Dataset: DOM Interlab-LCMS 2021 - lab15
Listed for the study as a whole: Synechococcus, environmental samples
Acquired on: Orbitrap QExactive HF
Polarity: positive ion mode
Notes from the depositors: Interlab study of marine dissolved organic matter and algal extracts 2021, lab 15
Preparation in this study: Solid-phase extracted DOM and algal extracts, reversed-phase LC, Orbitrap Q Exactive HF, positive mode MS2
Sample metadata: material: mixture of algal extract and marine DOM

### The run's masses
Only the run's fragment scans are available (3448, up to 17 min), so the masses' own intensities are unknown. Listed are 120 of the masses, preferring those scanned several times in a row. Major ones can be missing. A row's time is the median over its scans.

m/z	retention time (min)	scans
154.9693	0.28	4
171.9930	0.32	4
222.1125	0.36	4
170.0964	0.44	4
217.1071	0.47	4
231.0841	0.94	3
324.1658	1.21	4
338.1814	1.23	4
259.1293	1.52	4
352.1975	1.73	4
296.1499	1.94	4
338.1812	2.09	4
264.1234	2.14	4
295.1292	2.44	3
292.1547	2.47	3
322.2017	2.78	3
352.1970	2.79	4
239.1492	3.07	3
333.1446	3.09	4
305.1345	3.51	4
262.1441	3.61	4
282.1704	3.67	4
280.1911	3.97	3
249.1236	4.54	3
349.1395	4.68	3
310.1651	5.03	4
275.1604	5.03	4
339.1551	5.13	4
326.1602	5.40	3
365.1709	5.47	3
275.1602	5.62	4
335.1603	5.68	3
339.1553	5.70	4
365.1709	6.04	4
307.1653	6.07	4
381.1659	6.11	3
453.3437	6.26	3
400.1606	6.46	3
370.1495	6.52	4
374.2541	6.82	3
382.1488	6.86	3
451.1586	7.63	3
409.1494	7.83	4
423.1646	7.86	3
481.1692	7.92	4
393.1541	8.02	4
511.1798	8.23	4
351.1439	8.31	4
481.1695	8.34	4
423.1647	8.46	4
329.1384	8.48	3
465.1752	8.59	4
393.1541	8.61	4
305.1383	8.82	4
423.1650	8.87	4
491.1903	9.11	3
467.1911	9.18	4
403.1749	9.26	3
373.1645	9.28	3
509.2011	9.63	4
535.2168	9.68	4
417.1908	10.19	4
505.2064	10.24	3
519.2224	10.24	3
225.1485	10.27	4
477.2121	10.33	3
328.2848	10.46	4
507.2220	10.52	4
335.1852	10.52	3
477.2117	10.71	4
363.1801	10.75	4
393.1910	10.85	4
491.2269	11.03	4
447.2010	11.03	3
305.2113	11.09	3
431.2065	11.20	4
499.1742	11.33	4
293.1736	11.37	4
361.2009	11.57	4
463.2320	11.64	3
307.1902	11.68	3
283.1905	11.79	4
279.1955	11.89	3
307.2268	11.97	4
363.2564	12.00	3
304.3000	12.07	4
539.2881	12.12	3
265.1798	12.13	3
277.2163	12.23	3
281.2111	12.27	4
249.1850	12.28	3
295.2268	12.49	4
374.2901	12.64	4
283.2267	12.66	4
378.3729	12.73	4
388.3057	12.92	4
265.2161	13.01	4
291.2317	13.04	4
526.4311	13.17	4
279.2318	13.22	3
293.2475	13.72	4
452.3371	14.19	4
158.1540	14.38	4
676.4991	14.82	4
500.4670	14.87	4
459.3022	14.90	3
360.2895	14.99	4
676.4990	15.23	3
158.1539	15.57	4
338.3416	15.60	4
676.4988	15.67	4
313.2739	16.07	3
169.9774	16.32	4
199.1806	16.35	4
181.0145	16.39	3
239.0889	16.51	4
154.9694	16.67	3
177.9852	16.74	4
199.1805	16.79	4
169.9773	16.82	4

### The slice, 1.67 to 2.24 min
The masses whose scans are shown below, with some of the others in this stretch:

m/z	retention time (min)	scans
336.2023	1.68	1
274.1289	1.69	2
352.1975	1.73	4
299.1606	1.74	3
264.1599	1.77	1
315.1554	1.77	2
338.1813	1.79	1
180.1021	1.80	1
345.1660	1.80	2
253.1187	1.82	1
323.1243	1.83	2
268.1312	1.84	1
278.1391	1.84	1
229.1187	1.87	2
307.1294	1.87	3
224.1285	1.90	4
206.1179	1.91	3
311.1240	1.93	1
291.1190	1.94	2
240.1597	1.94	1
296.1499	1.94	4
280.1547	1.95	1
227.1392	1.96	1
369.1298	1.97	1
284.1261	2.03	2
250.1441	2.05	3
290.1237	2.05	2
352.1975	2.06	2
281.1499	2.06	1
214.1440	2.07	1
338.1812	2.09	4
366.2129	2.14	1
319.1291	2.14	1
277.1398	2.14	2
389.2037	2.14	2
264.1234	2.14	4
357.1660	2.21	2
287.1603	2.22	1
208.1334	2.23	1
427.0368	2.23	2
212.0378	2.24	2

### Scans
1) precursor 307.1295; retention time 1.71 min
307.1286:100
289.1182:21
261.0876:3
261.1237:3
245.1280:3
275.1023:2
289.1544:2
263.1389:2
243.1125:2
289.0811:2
The ion is C15H19N2O5+. Confidence 0.99.
Annotated peaks:
243.1125: C14H15N2O2+ (loss of CH2O2 + H2O)
245.1280: C14H17N2O2+ (loss of CH2O3)
261.0876: C13H13N2O4+ (loss of C2H6O)
261.1237: C14H17N2O3+ (loss of CH2O2)
263.1389: C14H19N2O3+ (loss of CO2)
275.1023: C14H15N2O4+ (loss of CH4O)
289.1182: C15H17N2O4+ (loss of H2O)
307.1286: precursor

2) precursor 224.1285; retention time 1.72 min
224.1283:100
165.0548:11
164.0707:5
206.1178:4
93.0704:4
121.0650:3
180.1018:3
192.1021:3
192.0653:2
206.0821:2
The ion is C12H18NO3+. Confidence 0.91.
Annotated peaks:
93.0704: C7H9+
121.0650: C8H9O+
164.0707: C9H10NO2+ (loss of C3H8O)
165.0548: C9H9O3+ (loss of C3H9N)
180.1018: C10H14NO2+ (loss of C2H4O)
192.1021: C11H14NO2+ (loss of CH4O)
206.1178: C12H16NO2+ (loss of H2O)
224.1283: precursor

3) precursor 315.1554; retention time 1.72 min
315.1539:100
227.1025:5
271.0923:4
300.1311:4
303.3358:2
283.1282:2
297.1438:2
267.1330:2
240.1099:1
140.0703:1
Ion C14H23N2O6+, likely [M+H]+ of C14H22N2O6; structure open. Confidence 0.82. Likely class: Carboxylic acids and derivatives.
Annotated peaks:
140.0703: C7H10NO2+
227.1025: C10H15N2O4+ (loss of C4H8O2)
271.0923: C11H15N2O6+ (loss of C3H8)
300.1311: C13H20N2O6+•
315.1539: precursor

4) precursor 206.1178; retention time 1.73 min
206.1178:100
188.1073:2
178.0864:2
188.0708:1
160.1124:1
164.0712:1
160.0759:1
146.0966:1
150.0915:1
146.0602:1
The ion is C12H16NO2+. Confidence 1.00.
Annotated peaks:
146.0602: C9H8NO+ (loss of C3H8O)
146.0966: C10H12N+ (loss of C2H4O2)
150.0915: C9H12NO+ (loss of C3H4O)
160.0759: C10H10NO+ (loss of C2H6O)
160.1124: C11H14N+ (loss of CH2O2)
164.0712: C9H10NO2+ (loss of C3H6)
178.0864: C10H12NO2+ (loss of C2H4)
188.1073: C12H14NO+ (loss of H2O)
206.1178: precursor

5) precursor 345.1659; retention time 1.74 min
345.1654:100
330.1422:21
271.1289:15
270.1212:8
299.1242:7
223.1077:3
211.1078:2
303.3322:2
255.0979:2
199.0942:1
Neutral losses: C2H6O to 299.1242. Tentative formulas, best first: C15H25N2O7+, score 0.89. The first would be C15H24N2O7 as [M+H]+. Under C15H25N2O7+: peaks explained: 299.1242 C13H19N2O6+, 271.1289 C12H19N2O5+, 255.0979 C11H15N2O5+, 223.1077 C11H15N2O3+, 211.1078 C10H15N2O3+.

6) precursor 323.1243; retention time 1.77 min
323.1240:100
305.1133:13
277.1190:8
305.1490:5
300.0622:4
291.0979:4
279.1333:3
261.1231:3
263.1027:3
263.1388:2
The ion is C15H19N2O6+. Confidence 1.00.
Annotated peaks:
261.1231: C14H17N2O3+ (loss of CH2O3)
263.1027: C13H15N2O4+ (loss of C2H4O2)
277.1190: C14H17N2O4+ (loss of CH2O2)
291.0979: C14H15N2O5+ (loss of CH4O)
305.1133: C15H17N2O5+ (loss of H2O)
323.1240: precursor

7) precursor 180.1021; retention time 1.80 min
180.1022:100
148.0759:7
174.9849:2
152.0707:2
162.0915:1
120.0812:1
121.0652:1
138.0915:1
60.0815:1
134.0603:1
Ion C10H14NO2+, likely [M+H]+ of C10H13NO2; structure open. Confidence 0.83.
Annotated peaks:
60.0815: C3H10N+
120.0812: C8H10N+ (loss of C2H4O2)
121.0652: C8H9O+ (loss of C2H5NO)
134.0603: C8H8NO+ (loss of C2H6O)
138.0915: C8H12NO+ (loss of C2H2O)
148.0759: C9H10NO+ (loss of CH4O)
152.0707: C8H10NO2+ (loss of C2H4)
162.0915: C10H12NO+ (loss of H2O)
180.1022: precursor

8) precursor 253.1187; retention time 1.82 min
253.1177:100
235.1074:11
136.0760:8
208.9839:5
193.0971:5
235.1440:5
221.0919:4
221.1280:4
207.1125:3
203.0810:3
Ion C12H17N2O4+, likely [M+H]+ of C12H16N2O4; structure open. Confidence 0.76.
Annotated peaks:
136.0760: C8H10NO+
193.0971: C10H13N2O2+ (loss of C2H4O2)
203.0810: C11H11N2O2+
207.1125: C11H15N2O2+ (loss of CH2O2)
221.0919: C11H13N2O3+ (loss of CH4O)
235.1074: C12H15N2O3+ (loss of H2O)
253.1177: precursor

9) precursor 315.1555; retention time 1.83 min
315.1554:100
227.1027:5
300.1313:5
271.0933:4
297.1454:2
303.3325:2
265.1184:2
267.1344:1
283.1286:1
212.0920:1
Ion C14H23N2O6+, likely [M+H]+ of C14H22N2O6; structure open. Confidence 0.83. Likely class: Carboxylic acids and derivatives.
Annotated peaks:
212.0920: C10H14NO4+
227.1027: C10H15N2O4+ (loss of C4H8O2)
265.1184: C13H17N2O4+
267.1344: C13H19N2O4+ (loss of CH4O2)
271.0933: C11H15N2O6+ (loss of C3H8)
283.1286: C13H19N2O5+ (loss of CH4O)
297.1454: C14H21N2O5+ (loss of H2O)
300.1313: C13H20N2O6+•
315.1554: precursor

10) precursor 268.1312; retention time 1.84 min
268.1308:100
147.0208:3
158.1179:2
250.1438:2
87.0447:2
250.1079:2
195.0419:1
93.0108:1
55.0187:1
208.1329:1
By mass alone: 158.1179 C8H16NO2+, 87.0447 C4H7O2+.

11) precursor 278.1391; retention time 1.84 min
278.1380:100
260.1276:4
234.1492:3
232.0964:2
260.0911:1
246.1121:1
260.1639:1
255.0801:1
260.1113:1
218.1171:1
Ion formula probably C15H20NO4+. Confidence 0.84.
Annotated peaks:
218.1171: C13H16NO2+ (loss of C2H4O2)
232.0964: C13H14NO3+ (loss of C2H6O)
234.1492: C14H20NO2+ (loss of CO2)
246.1121: C14H16NO3+ (loss of CH4O)
260.1276: C15H18NO3+ (loss of H2O)
278.1380: precursor

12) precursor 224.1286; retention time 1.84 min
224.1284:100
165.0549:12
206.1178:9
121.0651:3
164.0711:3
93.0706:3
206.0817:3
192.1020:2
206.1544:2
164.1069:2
The ion is C12H18NO3+. Confidence 0.98.
Annotated peaks:
93.0706: C7H9+
121.0651: C8H9O+
164.0711: C9H10NO2+ (loss of C3H8O)
164.1069: C10H14NO+ (loss of C2H4O2)
165.0549: C9H9O3+ (loss of C3H9N)
192.1020: C11H14NO2+ (loss of CH4O)
206.1178: C12H16NO2+ (loss of H2O)
224.1284: precursor

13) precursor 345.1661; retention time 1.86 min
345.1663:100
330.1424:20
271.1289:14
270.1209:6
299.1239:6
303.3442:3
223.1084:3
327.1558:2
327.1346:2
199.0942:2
Level 4: C15H24N2O7 | [M+H]+.
Annotated peaks:
223.1084: C11H15N2O3+
270.1209: C12H18N2O5+•
271.1289: C12H19N2O5+ (loss of C3H6O2)
299.1239: C13H19N2O6+ (loss of C2H6O)
327.1558: C15H23N2O6+ (loss of H2O)
330.1424: C14H22N2O7+•
345.1663: precursor

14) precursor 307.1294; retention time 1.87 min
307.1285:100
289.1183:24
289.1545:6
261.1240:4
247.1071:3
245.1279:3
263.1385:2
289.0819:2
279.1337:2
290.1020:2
The ion is C15H19N2O5+. Confidence 1.00.
Annotated peaks:
261.1240: C14H17N2O3+ (loss of CH2O2)
263.1385: C14H19N2O3+ (loss of CO2)
279.1337: C14H19N2O4+ (loss of CO)
289.1183: C15H17N2O4+ (loss of H2O)
290.1020: C15H16NO5+ (loss of NH3)
307.1285: precursor

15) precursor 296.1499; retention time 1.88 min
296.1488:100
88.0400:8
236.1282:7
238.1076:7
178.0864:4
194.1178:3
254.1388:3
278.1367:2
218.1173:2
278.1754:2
The ion is C15H22NO5+. Confidence 0.98.
Annotated peaks:
88.0400: C3H6NO2+
178.0864: C10H12NO2+
194.1178: C11H16NO2+
218.1173: C13H16NO2+ (loss of C2H6O3)
236.1282: C13H18NO3+ (loss of C2H4O2)
238.1076: C12H16NO4+ (loss of C3H6O)
254.1388: C13H20NO4+ (loss of C2H2O)
296.1488: precursor

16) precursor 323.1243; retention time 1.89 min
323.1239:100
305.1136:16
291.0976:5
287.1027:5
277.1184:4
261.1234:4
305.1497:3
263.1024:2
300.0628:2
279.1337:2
The ion is C15H19N2O6+. Confidence 0.94.
Annotated peaks:
261.1234: C14H17N2O3+ (loss of CH2O3)
263.1024: C13H15N2O4+ (loss of C2H4O2)
277.1184: C14H17N2O4+ (loss of CH2O2)
279.1337: C14H19N2O4+ (loss of CO2)
287.1027: C15H15N2O4+ (loss of 2 H2O)
291.0976: C14H15N2O5+ (loss of CH4O)
305.1136: C15H17N2O5+ (loss of H2O)
323.1239: precursor

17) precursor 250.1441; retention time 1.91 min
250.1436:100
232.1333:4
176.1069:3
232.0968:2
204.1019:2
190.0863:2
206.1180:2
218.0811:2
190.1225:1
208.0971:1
The ion is C14H20NO3+. Confidence 0.99.
Annotated peaks:
176.1069: C11H14NO+ (loss of C3H6O2)
190.0863: C11H12NO2+ (loss of C3H8O)
190.1225: C12H16NO+ (loss of C2H4O2)
204.1019: C12H14NO2+ (loss of C2H6O)
206.1180: C12H16NO2+ (loss of C2H4O)
208.0971: C11H14NO3+ (loss of C3H6)
232.1333: C14H18NO2+ (loss of H2O)
250.1436: precursor

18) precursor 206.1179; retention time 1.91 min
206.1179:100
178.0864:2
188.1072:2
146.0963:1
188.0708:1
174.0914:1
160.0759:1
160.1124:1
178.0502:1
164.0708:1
The ion is C12H16NO2+. Confidence 1.00.
Annotated peaks:
146.0963: C10H12N+ (loss of C2H4O2)
160.0759: C10H10NO+ (loss of C2H6O)
160.1124: C11H14N+ (loss of CH2O2)
164.0708: C9H10NO2+ (loss of C3H6)
174.0914: C11H12NO+ (loss of CH4O)
178.0864: C10H12NO2+ (loss of C2H4)
188.1072: C12H14NO+ (loss of H2O)
206.1179: precursor

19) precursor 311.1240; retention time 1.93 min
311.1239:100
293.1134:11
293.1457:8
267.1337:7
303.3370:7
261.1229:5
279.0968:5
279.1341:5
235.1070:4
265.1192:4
Ion C14H19N2O6+, likely [M+H]+ of C14H18N2O6; structure open.

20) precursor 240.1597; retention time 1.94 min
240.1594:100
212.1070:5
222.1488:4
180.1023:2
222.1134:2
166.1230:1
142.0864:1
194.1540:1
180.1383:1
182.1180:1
The ion is C13H22NO3+. Confidence 1.00.
Annotated peaks:
142.0864: C7H12NO2+ (loss of C6H10O)
166.1230: C10H16NO+ (loss of C3H6O2)
180.1023: C10H14NO2+ (loss of C3H8O)
180.1383: C11H18NO+ (loss of C2H4O2)
182.1180: C10H16NO2+ (loss of C3H6O)
194.1540: C12H20NO+ (loss of CH2O2)
222.1488: C13H20NO2+ (loss of H2O)
240.1594: precursor

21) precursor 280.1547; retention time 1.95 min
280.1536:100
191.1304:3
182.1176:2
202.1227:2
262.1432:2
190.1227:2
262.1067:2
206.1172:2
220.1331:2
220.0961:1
The ion is C15H22NO4+. Confidence 1.00.
Annotated peaks:
182.1176: C10H16NO2+ (loss of C5H6O2)
190.1227: C12H16NO+ (loss of C3H6O3)
191.1304: C12H17NO+•
202.1227: C13H16NO+ (loss of C2H6O3)
206.1172: C12H16NO2+ (loss of C3H6O2)
220.1331: C13H18NO2+ (loss of C2H4O2)
262.1432: C15H20NO3+ (loss of H2O)
280.1536: precursor

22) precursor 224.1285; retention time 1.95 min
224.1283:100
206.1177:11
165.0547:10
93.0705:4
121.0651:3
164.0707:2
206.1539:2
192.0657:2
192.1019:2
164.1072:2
The ion is C12H18NO3+. Confidence 0.99.
Annotated peaks:
93.0705: C7H9+
121.0651: C8H9O+
164.0707: C9H10NO2+ (loss of C3H8O)
164.1072: C10H14NO+ (loss of C2H4O2)
165.0547: C9H9O3+ (loss of C3H9N)
192.1019: C11H14NO2+ (loss of CH4O)
206.1177: C12H16NO2+ (loss of H2O)
224.1283: precursor

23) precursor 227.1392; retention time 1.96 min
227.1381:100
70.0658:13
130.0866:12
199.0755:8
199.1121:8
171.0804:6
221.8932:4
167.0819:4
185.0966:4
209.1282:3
Ion C11H19N2O3+, likely [M+H]+ of C11H18N2O3; structure open.

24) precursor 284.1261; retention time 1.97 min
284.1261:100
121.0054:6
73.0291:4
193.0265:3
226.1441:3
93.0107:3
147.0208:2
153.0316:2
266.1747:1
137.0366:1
The ion is C15H19NNaO3+. This ion alone may not settle the call. Confidence 0.91.
Annotated peaks:
73.0291: C3H5O2+
153.0316: C9H6NaO+
284.1261: precursor

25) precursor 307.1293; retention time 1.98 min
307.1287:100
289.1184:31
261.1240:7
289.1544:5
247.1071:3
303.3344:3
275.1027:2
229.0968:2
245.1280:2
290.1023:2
The ion is C15H19N2O5+. Confidence 1.00.
Annotated peaks:
229.0968: C13H13N2O2+ (loss of C2H6O3)
245.1280: C14H17N2O2+ (loss of CH2O3)
261.1240: C14H17N2O3+ (loss of CH2O2)
275.1027: C14H15N2O4+ (loss of CH4O)
289.1184: C15H17N2O4+ (loss of H2O)
290.1023: C15H16NO5+ (loss of NH3)
307.1287: precursor

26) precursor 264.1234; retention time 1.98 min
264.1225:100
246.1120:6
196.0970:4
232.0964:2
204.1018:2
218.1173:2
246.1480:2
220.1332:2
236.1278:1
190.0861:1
The ion is C14H18NO4+. Confidence 0.96.
Annotated peaks:
190.0861: C11H12NO2+ (loss of C3H6O2)
196.0970: C10H14NO3+ (loss of C4H4O)
204.1018: C12H14NO2+ (loss of C2H4O2)
218.1173: C13H16NO2+ (loss of CH2O2)
220.1332: C13H18NO2+ (loss of CO2)
232.0964: C13H14NO3+ (loss of CH4O)
236.1278: C13H18NO3+ (loss of CO)
246.1120: C14H16NO3+ (loss of H2O)
264.1225: precursor

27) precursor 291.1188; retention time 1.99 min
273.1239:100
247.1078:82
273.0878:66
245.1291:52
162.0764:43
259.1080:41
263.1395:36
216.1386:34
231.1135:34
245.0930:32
Neutral losses: C5H7NO3 to 162.0764. By mass alone: 162.0764 C6H12NO4+.

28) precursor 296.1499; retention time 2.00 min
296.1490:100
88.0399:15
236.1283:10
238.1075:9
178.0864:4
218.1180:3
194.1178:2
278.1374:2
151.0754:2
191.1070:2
Ion C15H22NO5+, likely [M+H]+ of C15H21NO5; structure open. Confidence 0.71.
Annotated peaks:
88.0399: C3H6NO2+
151.0754: C9H11O2+
178.0864: C10H12NO2+
191.1070: C12H15O2+
194.1178: C11H16NO2+
218.1180: C13H16NO2+ (loss of C2H6O3)
236.1283: C13H18NO3+ (loss of C2H4O2)
238.1075: C12H16NO4+ (loss of C3H6O)
296.1490: precursor

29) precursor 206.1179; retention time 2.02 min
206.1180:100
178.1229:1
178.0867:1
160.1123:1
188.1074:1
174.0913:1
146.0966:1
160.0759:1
The ion is C12H16NO2+. Confidence 0.99.
Annotated peaks:
146.0966: C10H12N+ (loss of C2H4O2)
160.0759: C10H10NO+ (loss of C2H6O)
160.1123: C11H14N+ (loss of CH2O2)
174.0913: C11H12NO+ (loss of CH4O)
178.0867: C10H12NO2+ (loss of C2H4)
178.1229: C11H16NO+ (loss of CO)
188.1074: C12H14NO+ (loss of H2O)
206.1180: precursor

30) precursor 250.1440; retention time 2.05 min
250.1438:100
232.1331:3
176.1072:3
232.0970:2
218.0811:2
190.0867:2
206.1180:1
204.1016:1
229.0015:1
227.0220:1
The ion is C14H20NO3+. Confidence 0.99.
Annotated peaks:
176.1072: C11H14NO+ (loss of C3H6O2)
190.0867: C11H12NO2+ (loss of C3H8O)
204.1016: C12H14NO2+ (loss of C2H6O)
206.1180: C12H16NO2+ (loss of C2H4O)
232.1331: C14H18NO2+ (loss of H2O)
250.1438: precursor

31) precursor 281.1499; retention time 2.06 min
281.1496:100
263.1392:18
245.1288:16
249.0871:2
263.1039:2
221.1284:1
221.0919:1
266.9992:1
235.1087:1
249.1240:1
The ion is C14H21N2O4+. Confidence 0.99.
Annotated peaks:
221.0919: C11H13N2O3+ (loss of C3H8O)
221.1284: C12H17N2O2+ (loss of C2H4O2)
235.1087: C12H15N2O3+ (loss of C2H6O)
245.1288: C14H17N2O2+ (loss of 2 H2O)
249.1240: C13H17N2O3+ (loss of CH4O)
263.1392: C14H19N2O3+ (loss of H2O)
281.1496: precursor
Chance of each structure for C14H20N2O4 [M+H]+:
NCCCC(NC(Cc1ccccc1)C(=O)O)C(=O)O (16%)
2,5-bis(propylamino)terephthalic acid, CCCNc1cc(C(=O)O)c(NCCC)cc1C(=O)O (9%)
not listed (75%)

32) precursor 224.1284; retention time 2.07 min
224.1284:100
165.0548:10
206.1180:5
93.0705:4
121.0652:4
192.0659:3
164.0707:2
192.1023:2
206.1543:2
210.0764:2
The ion is C12H18NO3+. Confidence 0.99.
Annotated peaks:
93.0705: C7H9+
121.0652: C8H9O+
164.0707: C9H10NO2+ (loss of C3H8O)
165.0548: C9H9O3+ (loss of C3H9N)
192.1023: C11H14NO2+ (loss of CH4O)
206.1180: C12H16NO2+ (loss of H2O)
224.1284: precursor

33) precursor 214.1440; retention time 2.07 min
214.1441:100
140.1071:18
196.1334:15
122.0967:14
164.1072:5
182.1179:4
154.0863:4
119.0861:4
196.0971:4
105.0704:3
The ion is C11H20NO3+. Confidence 0.99.
Annotated peaks:
105.0704: C8H9+
119.0861: C9H11+
122.0967: C8H12N+ (loss of C3H8O3)
140.1071: C8H14NO+ (loss of C3H6O2)
154.0863: C8H12NO2+ (loss of C3H8O)
164.1072: C10H14NO+
182.1179: C10H16NO2+ (loss of CH4O)
196.1334: C11H18NO2+ (loss of H2O)
214.1441: precursor

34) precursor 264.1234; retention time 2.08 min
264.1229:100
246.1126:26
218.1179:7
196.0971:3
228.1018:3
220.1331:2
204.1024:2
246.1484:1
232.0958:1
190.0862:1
Ion C14H18NO4+, likely [M+H]+ of C14H17NO4; structure open. Confidence 0.86.
Annotated peaks:
190.0862: C11H12NO2+ (loss of C3H6O2)
196.0971: C10H14NO3+ (loss of C4H4O)
204.1024: C12H14NO2+ (loss of C2H4O2)
218.1179: C13H16NO2+ (loss of CH2O2)
220.1331: C13H18NO2+ (loss of CO2)
228.1018: C14H14NO2+ (loss of 2 H2O)
246.1126: C14H16NO3+ (loss of H2O)
264.1229: precursor

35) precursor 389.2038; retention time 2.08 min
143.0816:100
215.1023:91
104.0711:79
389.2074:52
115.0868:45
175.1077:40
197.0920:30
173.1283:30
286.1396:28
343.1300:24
Ion C16H29N4O7+, likely [M+H]+ of C16H28N4O7; structure open. Confidence 0.85.
Annotated peaks:
104.0711: C4H10NO2+
115.0868: C5H11N2O+
143.0816: C6H11N2O2+
173.1283: C8H17N2O2+
175.1077: C7H15N2O3+
197.0920: C9H13N2O3+
215.1023: C9H15N2O4+
286.1396: C12H20N3O5+
389.2074: precursor

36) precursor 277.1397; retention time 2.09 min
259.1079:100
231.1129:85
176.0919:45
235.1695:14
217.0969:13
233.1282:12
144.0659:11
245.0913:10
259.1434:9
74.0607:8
By mass alone: 144.0659 C6H10NO3+, 74.0607 C3H8NO+.

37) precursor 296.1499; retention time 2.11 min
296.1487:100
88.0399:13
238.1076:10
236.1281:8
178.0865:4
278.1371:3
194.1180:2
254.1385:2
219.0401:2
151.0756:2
Ion C15H22NO5+, likely [M+H]+ of C15H21NO5; structure open. Confidence 0.71.
Annotated peaks:
88.0399: C3H6NO2+
151.0756: C9H11O2+
178.0865: C10H12NO2+
194.1180: C11H16NO2+
236.1281: C13H18NO3+ (loss of C2H4O2)
238.1076: C12H16NO4+ (loss of C3H6O)
254.1385: C13H20NO4+ (loss of C2H2O)
296.1487: precursor

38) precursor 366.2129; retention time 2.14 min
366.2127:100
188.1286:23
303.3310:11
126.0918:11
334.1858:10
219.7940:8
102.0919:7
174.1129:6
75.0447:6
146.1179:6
By mass alone: 174.1129 C8H16NO3+, 146.1179 C7H16NO2+, 126.0918 C7H12NO+, 102.0919 C5H12NO+, 75.0447 C3H7O2+.

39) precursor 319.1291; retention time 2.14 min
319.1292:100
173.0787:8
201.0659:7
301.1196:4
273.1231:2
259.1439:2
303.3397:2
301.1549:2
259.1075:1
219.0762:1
Ion formula probably C16H19N2O5+. Confidence 0.57.
Annotated peaks:
201.0659: C11H9N2O2+
219.0762: C11H11N2O3+
259.1075: C14H15N2O3+ (loss of C2H4O2)
273.1231: C15H17N2O3+ (loss of CH2O2)
301.1196: C16H17N2O4+ (loss of H2O)
319.1292: precursor

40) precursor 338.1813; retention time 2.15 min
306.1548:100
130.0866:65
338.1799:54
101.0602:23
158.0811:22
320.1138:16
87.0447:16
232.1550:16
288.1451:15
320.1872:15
Ion formula probably C14H28NO8+. Confidence 0.57.
Annotated peaks:
87.0447: C4H7O2+
101.0602: C5H9O2+
130.0866: C6H12NO2+
158.0811: C7H12NO3+
232.1550: C11H22NO4+
288.1451: C13H22NO6+
306.1548: C13H24NO7+ (loss of CH4O)
338.1799: precursor

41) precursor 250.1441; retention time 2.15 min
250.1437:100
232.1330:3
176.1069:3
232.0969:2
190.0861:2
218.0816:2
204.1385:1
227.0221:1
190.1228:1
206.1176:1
The ion is C14H20NO3+. Confidence 0.99.
Annotated peaks:
176.1069: C11H14NO+ (loss of C3H6O2)
190.0861: C11H12NO2+ (loss of C3H8O)
190.1228: C12H16NO+ (loss of C2H4O2)
204.1385: C13H18NO+ (loss of CH2O2)
206.1176: C12H16NO2+ (loss of C2H4O)
232.1330: C14H18NO2+ (loss of H2O)
250.1437: precursor

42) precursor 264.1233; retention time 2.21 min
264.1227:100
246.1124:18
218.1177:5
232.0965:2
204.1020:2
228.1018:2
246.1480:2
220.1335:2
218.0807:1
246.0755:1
Ion C14H18NO4+, likely [M+H]+ of C14H17NO4; structure open. Confidence 0.85.
Annotated peaks:
204.1020: C12H14NO2+ (loss of C2H4O2)
218.0807: C12H12NO3+ (loss of C2H6O)
218.1177: C13H16NO2+ (loss of CH2O2)
220.1335: C13H18NO2+ (loss of CO2)
228.1018: C14H14NO2+ (loss of 2 H2O)
232.0965: C13H14NO3+ (loss of CH4O)
246.1124: C14H16NO3+ (loss of H2O)
264.1227: precursor

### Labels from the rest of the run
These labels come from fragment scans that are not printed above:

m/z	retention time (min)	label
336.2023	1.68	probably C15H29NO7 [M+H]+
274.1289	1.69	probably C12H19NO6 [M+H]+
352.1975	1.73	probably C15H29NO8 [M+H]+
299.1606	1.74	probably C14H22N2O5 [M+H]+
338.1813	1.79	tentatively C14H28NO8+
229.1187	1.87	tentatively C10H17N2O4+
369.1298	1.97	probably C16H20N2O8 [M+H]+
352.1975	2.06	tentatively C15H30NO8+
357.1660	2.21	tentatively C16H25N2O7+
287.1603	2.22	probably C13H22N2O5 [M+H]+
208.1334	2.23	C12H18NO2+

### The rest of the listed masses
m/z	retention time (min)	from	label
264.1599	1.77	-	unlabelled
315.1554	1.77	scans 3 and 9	probably C14H22N2O6 [M+H]+
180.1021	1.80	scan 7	probably C10H13NO2 [M+H]+
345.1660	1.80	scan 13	probably C15H24N2O7 [M+H]+
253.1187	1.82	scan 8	probably C12H16N2O4 [M+H]+
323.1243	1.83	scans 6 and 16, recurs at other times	C15H19N2O6+ (perhaps background, or a peak's tail)
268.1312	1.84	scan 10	unlabelled
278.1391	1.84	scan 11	tentatively C15H20NO4+
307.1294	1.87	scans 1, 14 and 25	C15H19N2O5+
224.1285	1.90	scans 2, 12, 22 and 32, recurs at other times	C12H18NO3+ (perhaps background, or a peak's tail)
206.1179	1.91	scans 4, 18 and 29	C12H16NO2+
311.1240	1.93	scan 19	probably C14H18N2O6 [M+H]+
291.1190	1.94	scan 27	unlabelled
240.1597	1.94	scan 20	C13H22NO3+
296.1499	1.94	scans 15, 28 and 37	probably C15H21NO5 [M+H]+
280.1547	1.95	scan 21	C15H22NO4+
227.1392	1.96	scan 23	probably C11H18N2O3 [M+H]+
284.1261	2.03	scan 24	probably C15H19NNaO3+
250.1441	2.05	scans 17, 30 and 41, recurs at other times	C14H20NO3+ (perhaps background, or a peak's tail)
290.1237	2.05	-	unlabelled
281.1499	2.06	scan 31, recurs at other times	C14H21N2O4+ (perhaps background, or a peak's tail)
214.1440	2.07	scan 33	C11H20NO3+
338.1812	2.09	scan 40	tentatively C14H28NO8+
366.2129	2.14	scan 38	unlabelled
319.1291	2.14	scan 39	tentatively C16H19N2O5+
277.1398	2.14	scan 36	unlabelled
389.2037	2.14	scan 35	probably C16H28N4O7 [M+H]+
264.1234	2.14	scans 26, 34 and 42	probably C14H17NO4 [M+H]+
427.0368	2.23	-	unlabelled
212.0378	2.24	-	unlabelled